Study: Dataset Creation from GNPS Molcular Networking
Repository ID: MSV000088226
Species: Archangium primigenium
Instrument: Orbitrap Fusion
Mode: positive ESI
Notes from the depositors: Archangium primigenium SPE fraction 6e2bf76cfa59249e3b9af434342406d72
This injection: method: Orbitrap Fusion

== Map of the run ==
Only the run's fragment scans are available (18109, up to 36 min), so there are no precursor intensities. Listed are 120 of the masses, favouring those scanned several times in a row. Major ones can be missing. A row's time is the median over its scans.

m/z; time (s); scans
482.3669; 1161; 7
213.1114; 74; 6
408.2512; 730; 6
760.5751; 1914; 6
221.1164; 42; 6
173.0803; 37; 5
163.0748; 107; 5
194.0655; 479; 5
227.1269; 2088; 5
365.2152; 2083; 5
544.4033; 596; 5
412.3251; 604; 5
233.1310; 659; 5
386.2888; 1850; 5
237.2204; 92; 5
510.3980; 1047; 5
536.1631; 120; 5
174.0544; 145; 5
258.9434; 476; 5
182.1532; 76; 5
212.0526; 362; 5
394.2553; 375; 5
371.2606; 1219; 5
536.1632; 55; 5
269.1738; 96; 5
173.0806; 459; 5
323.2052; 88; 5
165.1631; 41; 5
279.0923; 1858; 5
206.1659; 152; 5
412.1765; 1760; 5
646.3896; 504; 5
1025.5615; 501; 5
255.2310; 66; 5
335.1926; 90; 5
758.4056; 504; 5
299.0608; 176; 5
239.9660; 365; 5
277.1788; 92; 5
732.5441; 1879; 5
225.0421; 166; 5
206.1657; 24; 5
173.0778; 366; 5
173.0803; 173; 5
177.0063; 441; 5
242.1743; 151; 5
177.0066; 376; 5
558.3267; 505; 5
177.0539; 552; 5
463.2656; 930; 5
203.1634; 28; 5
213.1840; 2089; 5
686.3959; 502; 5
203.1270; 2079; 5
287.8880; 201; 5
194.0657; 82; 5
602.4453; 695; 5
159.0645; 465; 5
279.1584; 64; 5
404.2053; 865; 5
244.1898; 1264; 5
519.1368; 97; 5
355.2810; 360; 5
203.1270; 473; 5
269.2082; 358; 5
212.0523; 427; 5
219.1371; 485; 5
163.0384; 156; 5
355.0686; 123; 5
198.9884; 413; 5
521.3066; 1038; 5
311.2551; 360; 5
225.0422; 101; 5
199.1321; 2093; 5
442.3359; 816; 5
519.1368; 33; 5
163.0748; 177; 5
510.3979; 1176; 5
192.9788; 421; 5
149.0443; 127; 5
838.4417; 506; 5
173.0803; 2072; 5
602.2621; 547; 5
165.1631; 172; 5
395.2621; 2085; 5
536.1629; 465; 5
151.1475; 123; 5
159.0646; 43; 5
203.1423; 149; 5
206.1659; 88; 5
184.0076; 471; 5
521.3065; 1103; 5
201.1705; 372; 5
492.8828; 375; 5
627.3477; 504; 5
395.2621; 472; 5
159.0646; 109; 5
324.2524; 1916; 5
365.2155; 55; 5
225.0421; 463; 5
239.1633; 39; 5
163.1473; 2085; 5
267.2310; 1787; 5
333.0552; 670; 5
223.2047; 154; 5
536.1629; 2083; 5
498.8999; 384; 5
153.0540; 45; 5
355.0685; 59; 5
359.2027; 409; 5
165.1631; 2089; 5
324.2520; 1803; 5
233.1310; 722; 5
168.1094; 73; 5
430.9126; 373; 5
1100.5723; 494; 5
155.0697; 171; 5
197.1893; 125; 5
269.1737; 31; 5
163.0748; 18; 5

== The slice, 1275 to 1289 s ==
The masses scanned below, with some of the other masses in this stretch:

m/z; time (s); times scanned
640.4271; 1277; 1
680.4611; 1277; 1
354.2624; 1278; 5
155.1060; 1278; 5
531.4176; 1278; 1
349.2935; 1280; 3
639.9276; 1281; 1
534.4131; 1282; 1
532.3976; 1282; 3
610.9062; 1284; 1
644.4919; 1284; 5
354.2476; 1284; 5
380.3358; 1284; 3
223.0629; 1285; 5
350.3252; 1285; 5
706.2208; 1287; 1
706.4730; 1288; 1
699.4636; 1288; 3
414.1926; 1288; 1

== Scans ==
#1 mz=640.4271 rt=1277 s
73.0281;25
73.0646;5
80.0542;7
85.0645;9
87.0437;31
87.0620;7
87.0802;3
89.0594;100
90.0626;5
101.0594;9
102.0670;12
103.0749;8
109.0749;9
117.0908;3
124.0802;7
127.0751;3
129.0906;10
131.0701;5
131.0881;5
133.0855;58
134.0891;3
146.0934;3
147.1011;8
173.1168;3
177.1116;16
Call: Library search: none. No formula scored well. By mass alone: 147.1011 C7H15O3+, 129.0906 C7H13O2+, 103.0749 C5H11O2+, 101.0594 C5H9O2+, 89.0594 C4H9O2+, 87.0437 C4H7O2+, 85.0645 C5H9O+, 73.0646 C4H9O+, 73.0281 C3H5O2+. Possible markers: 89.0594 (polyethylene glycol unit).

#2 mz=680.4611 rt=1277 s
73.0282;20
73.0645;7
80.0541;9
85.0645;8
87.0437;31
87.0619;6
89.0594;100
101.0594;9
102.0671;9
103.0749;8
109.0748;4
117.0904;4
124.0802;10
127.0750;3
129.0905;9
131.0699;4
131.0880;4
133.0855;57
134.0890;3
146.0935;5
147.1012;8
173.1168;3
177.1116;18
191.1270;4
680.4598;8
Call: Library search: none. No formula scored well. By mass alone: 147.1012 C7H15O3+, 129.0905 C7H13O2+, 103.0749 C5H11O2+, 101.0594 C5H9O2+, 89.0594 C4H9O2+, 87.0437 C4H7O2+, 85.0645 C5H9O+, 73.0645 C4H9O+, 73.0282 C3H5O2+. Possible markers: 89.0594 (polyethylene glycol unit).

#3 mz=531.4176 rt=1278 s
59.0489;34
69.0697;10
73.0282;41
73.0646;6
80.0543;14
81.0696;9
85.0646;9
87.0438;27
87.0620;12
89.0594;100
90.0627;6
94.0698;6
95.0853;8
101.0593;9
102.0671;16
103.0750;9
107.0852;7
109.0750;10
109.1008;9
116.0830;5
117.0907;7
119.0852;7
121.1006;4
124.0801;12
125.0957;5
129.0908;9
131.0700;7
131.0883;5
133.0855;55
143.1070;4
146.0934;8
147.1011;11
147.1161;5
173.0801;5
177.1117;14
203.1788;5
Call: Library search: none. No formula scored well. By mass alone: 147.1011 C7H15O3+, 131.0700 C6H11O3+, 129.0908 C7H13O2+, 125.0957 C8H13O+, 119.0852 C9H11+, 117.0907 C6H13O2+, 109.1008 C8H13+, 107.0852 C8H11+, 103.0750 C5H11O2+, 101.0593 C5H9O2+, 95.0853 C7H11+, 89.0594 C4H9O2+, 87.0438 C4H7O2+, 85.0646 C5H9O+, 81.0696 C6H9+, 73.0646 C4H9O+, 73.0282 C3H5O2+, 69.0697 C5H9+, 59.0489 C3H7O+. Possible markers: 89.0594 (polyethylene glycol unit).

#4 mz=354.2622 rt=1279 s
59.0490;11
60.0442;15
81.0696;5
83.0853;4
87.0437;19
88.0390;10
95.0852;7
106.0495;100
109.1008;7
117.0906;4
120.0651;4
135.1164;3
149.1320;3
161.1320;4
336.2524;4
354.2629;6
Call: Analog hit: 3-hydroxylauroyl serine | CCCCCCCCCC(O)CC(=O)NC(CO)C(=O)O | [M+H-H2O]+ | delta +68.0626 | +C5H8. 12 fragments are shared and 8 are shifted. That gives C20H36NO4+. Treat the relationship as a lead only.
Fragment ions:
  354.2629 precursor
  336.2524 C20H34NO3+
  161.1320 C12H17+
  149.1320 C11H17+
  135.1164 C10H15+
  109.1008 C8H13+
  106.0495 C3H8NO3+
  95.0852 C7H11+
  88.0390 C3H6NO2+
  83.0853 C6H11+
  81.0696 C6H9+
  60.0442 C2H6NO+
  59.0490 C3H7O+

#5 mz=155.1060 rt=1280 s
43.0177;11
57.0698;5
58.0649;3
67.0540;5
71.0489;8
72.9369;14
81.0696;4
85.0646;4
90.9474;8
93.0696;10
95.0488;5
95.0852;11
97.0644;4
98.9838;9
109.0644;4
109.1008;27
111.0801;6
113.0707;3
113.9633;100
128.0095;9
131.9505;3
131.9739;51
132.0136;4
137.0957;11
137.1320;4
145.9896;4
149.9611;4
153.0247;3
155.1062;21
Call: Ion C9H15O2+, likely [M+H]+ of C9H14O2; structure open. Much of the strong signal is not assigned to this ion.

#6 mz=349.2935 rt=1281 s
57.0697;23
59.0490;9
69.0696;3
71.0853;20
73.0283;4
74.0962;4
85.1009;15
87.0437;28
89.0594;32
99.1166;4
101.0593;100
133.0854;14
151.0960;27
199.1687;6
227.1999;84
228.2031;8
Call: Tentatively 2-[2-[2-(2-undecoxyethoxy)ethoxy]ethoxy]ethanol, CCCCCCCCCCCOCCOCCOCCOCCO or a related isomer (C19H40O5, [M+H]+). Estimated probability 0.51. Likely class: Organooxygen compounds.
Fragment ions:
  151.0960 C6H15O4+
  101.0593 C5H9O2+
  99.1166 C7H15+
  87.0437 C4H7O2+
  85.1009 C6H13+
  73.0283 C3H5O2+
  71.0853 C5H11+
  59.0490 C3H7O+
  57.0697 C4H9+
Possible structures for C19H40O5 [M+H]+ (probability):
  2-[2-[2-(2-undecoxyethoxy)ethoxy]ethoxy]ethanol, CCCCCCCCCCCOCCOCCOCCOCCO, p=40%
  2-[2-[2-[2-(3-methyldecoxy)ethoxy]ethoxy]ethoxy]ethanol, CCCCCCCC(C)CCOCCOCCOCCOCCO, p=4%
  2-[2-[2-[2-(2-methyldecoxy)ethoxy]ethoxy]ethoxy]ethanol, CCCCCCCCC(C)COCCOCCOCCOCCO, p=4%
  something else, p=52%

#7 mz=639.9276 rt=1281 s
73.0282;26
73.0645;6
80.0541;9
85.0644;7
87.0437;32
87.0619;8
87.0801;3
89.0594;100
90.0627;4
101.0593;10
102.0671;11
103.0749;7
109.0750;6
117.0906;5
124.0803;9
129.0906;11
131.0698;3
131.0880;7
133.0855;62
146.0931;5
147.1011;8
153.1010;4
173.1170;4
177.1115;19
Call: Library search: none. No formula scored well. By mass alone: 147.1011 C7H15O3+, 129.0906 C7H13O2+, 117.0906 C6H13O2+, 103.0749 C5H11O2+, 101.0593 C5H9O2+, 89.0594 C4H9O2+, 87.0437 C4H7O2+, 85.0644 C5H9O+, 73.0645 C4H9O+, 73.0282 C3H5O2+. Possible markers: 89.0594 (polyethylene glycol unit).

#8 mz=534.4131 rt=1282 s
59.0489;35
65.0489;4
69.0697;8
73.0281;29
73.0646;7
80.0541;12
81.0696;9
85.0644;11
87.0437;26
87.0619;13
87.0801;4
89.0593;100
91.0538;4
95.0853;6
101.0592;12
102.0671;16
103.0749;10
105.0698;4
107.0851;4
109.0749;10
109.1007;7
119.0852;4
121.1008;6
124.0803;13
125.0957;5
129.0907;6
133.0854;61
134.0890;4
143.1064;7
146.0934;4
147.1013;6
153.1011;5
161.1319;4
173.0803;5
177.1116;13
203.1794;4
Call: Best ion formula, uncertain: C32H56NO5+. Estimated probability 0.52.
Fragment ions:
  173.0803 C8H13O4+
  147.1013 C7H15O3+
  143.1064 C8H15O2+
  129.0907 C7H13O2+
  125.0957 C8H13O+
  121.1008 C9H13+
  109.1007 C8H13+
  107.0851 C8H11+
  105.0698 C8H9+
  103.0749 C5H11O2+
  101.0592 C5H9O2+
  95.0853 C7H11+
  91.0538 C7H7+
  87.0437 C4H7O2+
  85.0644 C5H9O+
  81.0696 C6H9+
  73.0646 C4H9O+
  73.0281 C3H5O2+
  69.0697 C5H9+
  59.0489 C3H7O+

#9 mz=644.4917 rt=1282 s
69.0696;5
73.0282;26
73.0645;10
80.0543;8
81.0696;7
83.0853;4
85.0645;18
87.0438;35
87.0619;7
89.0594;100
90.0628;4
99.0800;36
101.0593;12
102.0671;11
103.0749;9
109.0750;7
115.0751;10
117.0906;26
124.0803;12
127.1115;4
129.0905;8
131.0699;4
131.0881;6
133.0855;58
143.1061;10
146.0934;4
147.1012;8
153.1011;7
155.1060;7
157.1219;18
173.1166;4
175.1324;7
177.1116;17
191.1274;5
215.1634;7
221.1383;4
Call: Best ion formula, uncertain: C32H70NO11+. Estimated probability 0.71.
Fragment ions:
  221.1383 C10H21O5+
  215.1634 C12H23O3+
  191.1274 C9H19O4+
  177.1116 C8H17O4+
  175.1324 C9H19O3+
  173.1166 C9H17O3+
  157.1219 C9H17O2+
  155.1060 C9H15O2+
  147.1012 C7H15O3+
  143.1061 C8H15O2+
  131.0699 C6H11O3+
  129.0905 C7H13O2+
  127.1115 C8H15O+
  117.0906 C6H13O2+
  115.0751 C6H11O2+
  103.0749 C5H11O2+
  101.0593 C5H9O2+
  99.0800 C6H11O+
  89.0594 C4H9O2+
  87.0438 C4H7O2+
  85.0645 C5H9O+
  81.0696 C6H9+
  73.0645 C4H9O+
  73.0282 C3H5O2+
  69.0696 C5H9+

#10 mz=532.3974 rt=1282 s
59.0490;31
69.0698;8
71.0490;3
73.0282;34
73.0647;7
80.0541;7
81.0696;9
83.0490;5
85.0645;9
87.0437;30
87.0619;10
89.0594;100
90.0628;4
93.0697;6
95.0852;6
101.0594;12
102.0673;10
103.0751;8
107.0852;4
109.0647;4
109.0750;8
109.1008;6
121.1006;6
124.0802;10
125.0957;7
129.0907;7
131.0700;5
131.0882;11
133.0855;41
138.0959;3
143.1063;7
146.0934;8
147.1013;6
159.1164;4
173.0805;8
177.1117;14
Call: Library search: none. No formula scored well. By mass alone: 173.0805 C8H13O4+, 147.1013 C7H15O3+, 143.1063 C8H15O2+, 131.0700 C6H11O3+, 129.0907 C7H13O2+, 125.0957 C8H13O+, 121.1006 C9H13+, 109.1008 C8H13+, 103.0751 C5H11O2+, 101.0594 C5H9O2+, 95.0852 C7H11+, 93.0697 C7H9+, 89.0594 C4H9O2+, 87.0437 C4H7O2+, 85.0645 C5H9O+, 81.0696 C6H9+, 73.0647 C4H9O+, 73.0282 C3H5O2+, 69.0698 C5H9+, 59.0490 C3H7O+. Possible markers: 89.0594 (polyethylene glycol unit).

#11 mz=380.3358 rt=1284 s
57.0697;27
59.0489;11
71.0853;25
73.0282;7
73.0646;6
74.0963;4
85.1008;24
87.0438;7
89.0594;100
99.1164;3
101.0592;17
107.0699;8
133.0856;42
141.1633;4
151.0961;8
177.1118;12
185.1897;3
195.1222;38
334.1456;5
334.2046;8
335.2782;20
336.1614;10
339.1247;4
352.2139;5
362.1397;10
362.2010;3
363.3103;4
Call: Likely 3,6,9,12-Tetraoxatetracosan-1-ol, CCCCCCCCCCCCOCCOCCOCCOCCO or a close isomer (C20H42O5, [M+NH4]+). Estimated probability 0.77. Likely class: Organooxygen compounds.
Fragment ions:
  335.2782 C18H39O5+
  195.1222 C8H19O5+
  151.0961 C6H15O4+
  107.0699 C4H11O3+
  101.0592 C5H9O2+
  87.0438 C4H7O2+
  85.1008 C6H13+
  73.0646 C4H9O+
  73.0282 C3H5O2+
  71.0853 C5H11+
  59.0489 C3H7O+
  57.0697 C4H9+

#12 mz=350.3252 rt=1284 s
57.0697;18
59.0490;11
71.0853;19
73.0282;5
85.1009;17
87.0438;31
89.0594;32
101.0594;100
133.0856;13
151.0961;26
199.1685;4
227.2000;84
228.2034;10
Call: Ion C19H44NO4+, likely [M+NH4]+ of C19H40O4; structure open. Estimated probability 0.88.
Fragment ions:
  151.0961 C6H15O4+
  101.0594 C5H9O2+
  87.0438 C4H7O2+
  85.1009 C6H13+
  73.0282 C3H5O2+
  71.0853 C5H11+
  59.0490 C3H7O+
  57.0697 C4H9+
Possible structures for C19H40O4 [M+NH4]+ (probability):
  2-[2-(2-tridecoxyethoxy)ethoxy]ethanol, CCCCCCCCCCCCCOCCOCCOCCO, p=45%
  2-[2-[2-(11-methyldodecoxy)ethoxy]ethoxy]ethanol, CC(C)CCCCCCCCCCOCCOCCOCCO, p=5%
  something else, p=50%

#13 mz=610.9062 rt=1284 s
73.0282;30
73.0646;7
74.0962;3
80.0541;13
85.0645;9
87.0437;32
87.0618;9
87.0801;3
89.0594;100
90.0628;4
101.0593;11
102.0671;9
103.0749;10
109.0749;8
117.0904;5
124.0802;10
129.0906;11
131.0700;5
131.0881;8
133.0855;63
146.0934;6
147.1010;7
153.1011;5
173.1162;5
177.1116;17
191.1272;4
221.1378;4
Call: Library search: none. No formula scored well. By mass alone: 147.1010 C7H15O3+, 131.0700 C6H11O3+, 129.0906 C7H13O2+, 117.0904 C6H13O2+, 103.0749 C5H11O2+, 101.0593 C5H9O2+, 89.0594 C4H9O2+, 87.0437 C4H7O2+, 85.0645 C5H9O+, 73.0646 C4H9O+, 73.0282 C3H5O2+. Possible markers: 89.0594 (polyethylene glycol unit).

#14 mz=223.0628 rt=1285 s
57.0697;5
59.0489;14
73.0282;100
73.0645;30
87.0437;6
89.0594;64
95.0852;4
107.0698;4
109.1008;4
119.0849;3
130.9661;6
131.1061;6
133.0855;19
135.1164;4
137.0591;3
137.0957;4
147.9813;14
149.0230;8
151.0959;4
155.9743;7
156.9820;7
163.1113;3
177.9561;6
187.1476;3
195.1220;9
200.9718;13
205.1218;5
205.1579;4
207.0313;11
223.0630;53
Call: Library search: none. No formula scored well. By mass alone: 131.1061 C7H15O2+, 89.0594 C4H9O2+, 87.0437 C4H7O2+, 73.0645 C4H9O+, 73.0282 C3H5O2+, 59.0489 C3H7O+. Possible markers: 89.0594 (polyethylene glycol unit).

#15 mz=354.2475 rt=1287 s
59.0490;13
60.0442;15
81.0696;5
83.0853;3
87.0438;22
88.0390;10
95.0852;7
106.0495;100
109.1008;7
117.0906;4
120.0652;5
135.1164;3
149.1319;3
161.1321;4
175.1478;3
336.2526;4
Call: Best ion formula, uncertain: C16H36NO7+. Estimated probability 0.80.
Fragment ions:
  161.1321 C12H17+
  117.0906 C6H13O2+
  109.1008 C8H13+
  95.0852 C7H11+
  87.0438 C4H7O2+
  81.0696 C6H9+
  59.0490 C3H7O+

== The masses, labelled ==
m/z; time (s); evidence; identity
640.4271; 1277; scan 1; unlabelled
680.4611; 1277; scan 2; unlabelled
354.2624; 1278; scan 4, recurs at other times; C20H36NO4+ (perhaps background, or a peak's tail)
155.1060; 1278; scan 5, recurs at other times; probably C9H14O2 [M+H]+ (the spectrum may be mixed) (perhaps background, or a peak's tail)
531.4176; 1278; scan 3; unlabelled
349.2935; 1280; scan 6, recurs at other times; tentatively 2-[2-[2-(2-undecoxyethoxy)ethoxy]ethoxy]ethanol or an isomer, C19H40O5 [M+H]+, usually a lab contaminant (perhaps background, or a peak's tail)
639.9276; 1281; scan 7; unlabelled
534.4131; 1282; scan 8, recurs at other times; tentatively C32H56NO5+ (perhaps background, or a peak's tail)
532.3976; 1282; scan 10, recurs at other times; unlabelled (perhaps background, or a peak's tail)
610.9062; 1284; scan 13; unlabelled
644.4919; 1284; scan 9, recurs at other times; tentatively C32H70NO11+ (perhaps background, or a peak's tail)
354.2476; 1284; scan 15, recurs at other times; tentatively C16H36NO7+ (perhaps background, or a peak's tail)
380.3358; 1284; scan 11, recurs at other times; likely 3,6,9,12-Tetraoxatetracosan-1-ol or an isomer, C20H42O5 [M+NH4]+, usually a lab contaminant (perhaps background, or a peak's tail)
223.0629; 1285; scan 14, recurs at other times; unlabelled (perhaps background, or a peak's tail)
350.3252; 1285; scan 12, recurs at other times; probably C19H40O4 [M+NH4]+ (perhaps background, or a peak's tail)
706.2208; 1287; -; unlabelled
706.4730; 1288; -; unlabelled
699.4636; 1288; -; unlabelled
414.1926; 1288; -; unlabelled